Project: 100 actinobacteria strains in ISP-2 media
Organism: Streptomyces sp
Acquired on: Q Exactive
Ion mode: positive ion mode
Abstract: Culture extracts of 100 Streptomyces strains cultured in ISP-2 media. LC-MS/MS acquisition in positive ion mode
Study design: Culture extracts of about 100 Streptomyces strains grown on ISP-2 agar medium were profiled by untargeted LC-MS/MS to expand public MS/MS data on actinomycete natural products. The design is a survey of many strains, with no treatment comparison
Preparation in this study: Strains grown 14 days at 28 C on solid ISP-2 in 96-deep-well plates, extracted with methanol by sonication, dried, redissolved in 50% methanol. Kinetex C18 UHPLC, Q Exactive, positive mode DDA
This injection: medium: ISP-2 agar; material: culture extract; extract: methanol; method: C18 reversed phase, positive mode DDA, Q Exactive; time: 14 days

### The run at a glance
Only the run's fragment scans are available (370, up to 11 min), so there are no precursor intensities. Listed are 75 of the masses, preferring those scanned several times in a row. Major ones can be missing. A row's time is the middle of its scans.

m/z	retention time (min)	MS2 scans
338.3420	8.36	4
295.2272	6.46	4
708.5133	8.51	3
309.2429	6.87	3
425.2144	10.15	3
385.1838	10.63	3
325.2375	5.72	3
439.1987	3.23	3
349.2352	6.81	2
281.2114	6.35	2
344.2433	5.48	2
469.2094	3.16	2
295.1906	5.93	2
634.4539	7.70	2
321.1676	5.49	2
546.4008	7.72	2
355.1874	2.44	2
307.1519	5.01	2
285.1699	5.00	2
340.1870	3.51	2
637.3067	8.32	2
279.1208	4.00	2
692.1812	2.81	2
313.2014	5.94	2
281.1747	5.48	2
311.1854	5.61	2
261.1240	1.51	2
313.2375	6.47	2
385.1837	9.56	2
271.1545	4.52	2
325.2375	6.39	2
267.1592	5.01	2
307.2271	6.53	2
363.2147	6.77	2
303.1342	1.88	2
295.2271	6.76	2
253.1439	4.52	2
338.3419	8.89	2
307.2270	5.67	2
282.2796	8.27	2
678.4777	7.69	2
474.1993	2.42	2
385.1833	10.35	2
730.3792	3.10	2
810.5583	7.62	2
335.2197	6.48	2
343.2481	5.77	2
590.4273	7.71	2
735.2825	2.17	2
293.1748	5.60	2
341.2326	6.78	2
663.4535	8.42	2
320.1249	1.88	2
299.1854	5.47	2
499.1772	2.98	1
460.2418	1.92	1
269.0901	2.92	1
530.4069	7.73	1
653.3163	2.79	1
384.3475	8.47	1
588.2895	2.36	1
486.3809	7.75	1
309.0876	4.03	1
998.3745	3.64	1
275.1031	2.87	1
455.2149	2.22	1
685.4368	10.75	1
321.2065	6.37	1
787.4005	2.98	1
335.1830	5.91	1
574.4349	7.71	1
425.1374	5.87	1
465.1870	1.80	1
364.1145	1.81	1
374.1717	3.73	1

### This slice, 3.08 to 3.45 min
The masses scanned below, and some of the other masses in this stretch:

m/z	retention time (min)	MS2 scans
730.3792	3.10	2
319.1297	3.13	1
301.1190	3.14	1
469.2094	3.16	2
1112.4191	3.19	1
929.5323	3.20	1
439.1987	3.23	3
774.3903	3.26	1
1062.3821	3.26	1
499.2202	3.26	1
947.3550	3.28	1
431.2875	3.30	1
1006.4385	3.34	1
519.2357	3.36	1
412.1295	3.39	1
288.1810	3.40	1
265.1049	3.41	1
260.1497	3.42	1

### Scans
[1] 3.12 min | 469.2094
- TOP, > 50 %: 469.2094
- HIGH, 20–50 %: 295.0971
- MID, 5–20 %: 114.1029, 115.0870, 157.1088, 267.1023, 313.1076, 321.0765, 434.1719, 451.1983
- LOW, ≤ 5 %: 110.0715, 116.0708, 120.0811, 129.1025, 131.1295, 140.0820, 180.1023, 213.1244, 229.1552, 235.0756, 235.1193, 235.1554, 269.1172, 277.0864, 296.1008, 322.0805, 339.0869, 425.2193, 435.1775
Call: Mass differences fit H2O to 451.1983, H2O + NH3 to 434.1719, CO2 to 425.2193. C24H29N4O6+; most likely C24H28N4O6 as [M+H]+. No structure assigned. Confidence 0.85.

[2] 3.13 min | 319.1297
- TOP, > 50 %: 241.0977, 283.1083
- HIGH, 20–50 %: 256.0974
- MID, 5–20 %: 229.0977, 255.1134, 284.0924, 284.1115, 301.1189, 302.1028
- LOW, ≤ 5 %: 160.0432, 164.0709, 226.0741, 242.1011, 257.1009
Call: C16H19N2O5+; most likely C16H18N2O5 as [M+H]+. No structure assigned. Confidence 0.99.
Possible structures for C16H18N2O5 [M+H]+ (probability): C=CC1=C(C)C(=O)NC1(O)C=C1NC(=O)C(CCC(=O)O)=C1C, p=19% | C=CC1=C(C)C(=O)NC1=CC1(O)NC(=O)C(CCC(=O)O)=C1C, p=8% | C=CC1=C(C)C(O)(C=C2NC(=O)C(CCC(=O)O)=C2C)NC1=O, p=6% | not listed, p=67%

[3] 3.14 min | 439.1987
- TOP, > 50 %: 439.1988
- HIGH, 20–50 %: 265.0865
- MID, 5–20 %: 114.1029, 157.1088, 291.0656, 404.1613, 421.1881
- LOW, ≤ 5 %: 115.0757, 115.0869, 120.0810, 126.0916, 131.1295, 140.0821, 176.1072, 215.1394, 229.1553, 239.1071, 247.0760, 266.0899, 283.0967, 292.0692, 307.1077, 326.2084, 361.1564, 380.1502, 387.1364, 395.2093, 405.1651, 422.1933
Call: Mass differences fit H2O to 421.1881, H2O + NH3 to 404.1613, CO2 to 395.2093. C23H27N4O5+; most likely C23H26N4O5 as [M+H]+. No structure assigned. Confidence 0.82.
Possible structures for C23H26N4O5 [M+H]+ (probability): NC(N)=NCCCCNC(=O)C=Cc1ccc2c(c1)C(C(=O)O)C(c1ccc(O)cc1)O2, p=9% | NC(N)=NCCCCNC(=O)C1c2cc(C=CC(=O)O)ccc2OC1c1ccc(O)cc1, p=9% | N=C(N)NCCCCNC(=O)C1C(=Cc2ccc(O)cc2)C(=O)OC1c1ccc(O)cc1 (in silico), p=3% | not listed, p=79%

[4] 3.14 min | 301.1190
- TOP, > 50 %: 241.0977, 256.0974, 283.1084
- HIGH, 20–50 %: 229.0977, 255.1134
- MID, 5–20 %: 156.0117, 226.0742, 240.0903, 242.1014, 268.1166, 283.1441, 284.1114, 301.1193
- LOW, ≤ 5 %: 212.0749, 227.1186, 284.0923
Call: Comes out with scan 2, and together they fit one molecule, C16H18N2O5, as [M+H]+ there and [M+H-H2O]+ here. The ion is then C16H17N2O4+.

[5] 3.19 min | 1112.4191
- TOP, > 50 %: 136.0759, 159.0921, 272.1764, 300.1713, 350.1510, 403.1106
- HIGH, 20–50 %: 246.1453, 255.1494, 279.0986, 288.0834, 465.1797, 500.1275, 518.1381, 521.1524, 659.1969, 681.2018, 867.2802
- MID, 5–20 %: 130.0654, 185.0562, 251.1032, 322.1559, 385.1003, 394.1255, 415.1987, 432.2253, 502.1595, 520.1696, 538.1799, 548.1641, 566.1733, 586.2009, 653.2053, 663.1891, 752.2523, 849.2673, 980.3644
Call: By mass alone: 159.0921 C10H11N2+, 136.0759 C8H10NO+, 130.0654 C9H8N+. Often a marker: 159.0921 (tryptophan immonium), 136.0759 (tyrosine immonium); isomers are possible. No formula scored well. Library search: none.

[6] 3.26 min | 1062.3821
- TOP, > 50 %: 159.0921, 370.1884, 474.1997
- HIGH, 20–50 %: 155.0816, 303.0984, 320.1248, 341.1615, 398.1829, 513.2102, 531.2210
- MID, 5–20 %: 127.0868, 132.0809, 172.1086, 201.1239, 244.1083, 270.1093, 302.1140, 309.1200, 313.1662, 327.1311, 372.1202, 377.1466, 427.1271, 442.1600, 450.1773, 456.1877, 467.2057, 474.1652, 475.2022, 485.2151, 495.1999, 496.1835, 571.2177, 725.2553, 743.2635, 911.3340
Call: By mass alone: 159.0921 C10H11N2+, 155.0816 C7H11N2O2+, 132.0809 C9H10N+, 127.0868 C6H11N2O+. Often a marker: 159.0921 (tryptophan immonium); isomers are possible. No formula scored well. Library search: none.

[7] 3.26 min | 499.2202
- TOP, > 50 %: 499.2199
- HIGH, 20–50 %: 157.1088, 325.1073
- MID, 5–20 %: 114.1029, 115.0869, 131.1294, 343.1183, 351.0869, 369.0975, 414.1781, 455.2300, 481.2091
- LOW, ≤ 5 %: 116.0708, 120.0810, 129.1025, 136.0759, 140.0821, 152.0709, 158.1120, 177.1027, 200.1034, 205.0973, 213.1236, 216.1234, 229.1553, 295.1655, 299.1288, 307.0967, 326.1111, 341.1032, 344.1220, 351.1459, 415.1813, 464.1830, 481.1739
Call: Mass differences fit H2O to 481.2091, CO2 to 455.2300. By mass alone: 131.1294 C5H15N4+, 129.1025 C6H13N2O+, 120.0810 C8H10N+, 115.0869 C5H11N2O+. No formula scored well. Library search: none.

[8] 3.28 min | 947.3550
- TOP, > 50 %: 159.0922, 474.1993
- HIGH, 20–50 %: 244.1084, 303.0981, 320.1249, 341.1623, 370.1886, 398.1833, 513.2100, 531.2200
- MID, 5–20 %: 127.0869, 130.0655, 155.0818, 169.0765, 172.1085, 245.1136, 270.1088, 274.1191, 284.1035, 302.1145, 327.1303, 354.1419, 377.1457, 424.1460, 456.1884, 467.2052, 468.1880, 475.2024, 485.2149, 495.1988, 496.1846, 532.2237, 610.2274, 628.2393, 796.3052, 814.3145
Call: By mass alone: 130.0655 C9H8N+, 127.0869 C6H11N2O+. No formula scored well. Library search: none.

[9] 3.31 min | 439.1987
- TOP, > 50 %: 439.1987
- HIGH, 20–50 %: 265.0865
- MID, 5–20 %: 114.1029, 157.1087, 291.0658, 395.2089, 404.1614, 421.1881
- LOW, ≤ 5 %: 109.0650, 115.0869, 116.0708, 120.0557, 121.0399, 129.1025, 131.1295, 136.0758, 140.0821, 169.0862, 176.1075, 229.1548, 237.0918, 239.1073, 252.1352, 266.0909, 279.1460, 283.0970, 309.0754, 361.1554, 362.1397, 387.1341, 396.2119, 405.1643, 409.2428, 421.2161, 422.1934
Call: Mass differences fit H2O to 421.1881, H2O + NH3 to 404.1614, CO2 to 395.2089. C23H27N4O5+; most likely C23H26N4O5 as [M+H]+. No structure assigned. Confidence 0.81.
Possible structures for C23H26N4O5 [M+H]+ (probability): NC(N)=NCCCCNC(=O)C=Cc1ccc2c(c1)C(C(=O)O)C(c1ccc(O)cc1)O2, p=9% | NC(N)=NCCCCNC(=O)C1c2cc(C=CC(=O)O)ccc2OC1c1ccc(O)cc1, p=9% | N=C(N)NCCCCNC(=O)C1C(=Cc2ccc(O)cc2)C(=O)OC1c1ccc(O)cc1 (in silico), p=3% | not listed, p=79%

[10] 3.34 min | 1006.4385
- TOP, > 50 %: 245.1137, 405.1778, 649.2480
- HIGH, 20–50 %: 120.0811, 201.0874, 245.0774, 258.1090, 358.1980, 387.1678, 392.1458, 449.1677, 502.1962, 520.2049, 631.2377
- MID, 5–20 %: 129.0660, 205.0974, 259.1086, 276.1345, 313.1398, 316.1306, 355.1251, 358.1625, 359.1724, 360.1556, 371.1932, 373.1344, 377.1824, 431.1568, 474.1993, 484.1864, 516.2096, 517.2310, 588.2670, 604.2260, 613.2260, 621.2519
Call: By mass alone: 129.0660 C5H9N2O2+, 120.0811 C8H10N+. Often a marker: 120.0811 (phenylalanine immonium); isomers are possible. No formula scored well. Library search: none.

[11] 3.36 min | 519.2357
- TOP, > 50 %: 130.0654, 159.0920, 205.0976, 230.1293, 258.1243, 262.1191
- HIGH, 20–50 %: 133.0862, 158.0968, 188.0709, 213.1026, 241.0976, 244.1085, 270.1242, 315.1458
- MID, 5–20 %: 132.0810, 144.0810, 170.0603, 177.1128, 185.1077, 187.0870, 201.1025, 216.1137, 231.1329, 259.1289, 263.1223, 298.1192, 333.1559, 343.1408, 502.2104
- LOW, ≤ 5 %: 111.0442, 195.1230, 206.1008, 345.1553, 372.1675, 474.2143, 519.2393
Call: C27H31N6O5+; most likely C27H30N6O5 as [M+H]+. No structure assigned. Confidence 0.99. Likely class: Polypeptides.
Possible structures for C27H30N6O5 [M+H]+ (probability): CC(NC(=O)C(N)Cc1c[nH]c2ccccc12)C(=O)NCC(=O)NC(Cc1c[nH]c2ccccc12)C(=O)O (in silico), p=19% | CC(N)C(=O)NC(Cc1c[nH]c2ccccc12)C(=O)NCC(=O)NC(Cc1c[nH]c2ccccc12)C(=O)O (in silico), p=5% | not listed, p=76%

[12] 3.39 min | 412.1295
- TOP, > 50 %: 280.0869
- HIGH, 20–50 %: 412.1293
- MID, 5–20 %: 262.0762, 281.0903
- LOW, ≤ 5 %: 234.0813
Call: C16H22N5O6S+; most likely C16H21N5O6S as [M+H]+. No structure assigned. Confidence 0.96. Likely class: Purine nucleosides.
Possible structures for C16H21N5O6S [M+H]+ (probability): CSc1nc(NCC=C(C)C(=O)O)c2ncn(C3OC(CO)C(O)C3O)c2n1 (in silico), p=15% | not listed, p=85%

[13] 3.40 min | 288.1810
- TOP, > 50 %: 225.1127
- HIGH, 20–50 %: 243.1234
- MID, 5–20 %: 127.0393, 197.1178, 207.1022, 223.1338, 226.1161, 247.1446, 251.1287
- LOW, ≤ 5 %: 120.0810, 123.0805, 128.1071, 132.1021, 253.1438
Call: Mass differences fit C2H7N to 243.1234. Assigned product ions: 243.1234 C12H19O5+, 225.1127 C12H17O4+, 223.1338 C13H19O3+, 207.1022 C12H15O3+, 197.1178 C11H17O3+, 127.0393 C6H7O3+. Tentative composition C14H26NO5+. Confidence 0.60.

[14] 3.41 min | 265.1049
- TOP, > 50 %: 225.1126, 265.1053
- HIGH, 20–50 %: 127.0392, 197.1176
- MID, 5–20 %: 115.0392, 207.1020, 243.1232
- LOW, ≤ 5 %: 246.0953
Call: C12H18NaO5+; most likely C12H18O5 as [M+Na]+. No structure assigned. Another ion of the same compound would help confirm this. Confidence 0.87.

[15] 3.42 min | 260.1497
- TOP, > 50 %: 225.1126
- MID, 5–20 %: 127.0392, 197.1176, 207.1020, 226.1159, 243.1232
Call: Elutes with scan 14, and the two masses fit one molecule, C12H18O5, as [M+Na]+ there and [M+NH4]+ here. That would make the ion C12H22NO5+.

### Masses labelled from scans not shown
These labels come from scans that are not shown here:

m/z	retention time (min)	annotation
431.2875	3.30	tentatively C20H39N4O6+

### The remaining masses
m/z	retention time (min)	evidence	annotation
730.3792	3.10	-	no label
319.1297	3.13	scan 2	probably C16H18N2O5 [M+H]+
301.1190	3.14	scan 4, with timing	probably [M+H-H2O]+ of the molecule that gives 319.1297 (C16H18N2O5)
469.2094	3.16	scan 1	probably C24H28N4O6 [M+H]+
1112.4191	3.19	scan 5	no label
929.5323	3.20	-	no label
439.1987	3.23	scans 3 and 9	probably C23H26N4O5 [M+H]+
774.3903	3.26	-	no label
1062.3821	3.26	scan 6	no label
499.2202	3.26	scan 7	no label
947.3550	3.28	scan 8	no label
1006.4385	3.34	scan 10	no label
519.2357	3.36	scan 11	probably C27H30N6O5 [M+H]+
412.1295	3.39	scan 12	probably C16H21N5O6S [M+H]+
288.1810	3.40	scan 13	tentatively C14H26NO5+
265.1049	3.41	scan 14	probably C12H18O5 [M+Na]+
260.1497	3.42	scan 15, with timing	probably [M+NH4]+ of the molecule that gives 265.1049 (C12H18O5)

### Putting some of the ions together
- At 3.13 min, 2 masses probably come from one molecule, C16H18N2O5: 319.1297 [M+H]+ and 301.1190 [M+H-H2O]+.
- At 3.41 min, 2 masses probably come from one molecule, C12H18O5: 265.1049 [M+Na]+ and 260.1497 [M+NH4]+.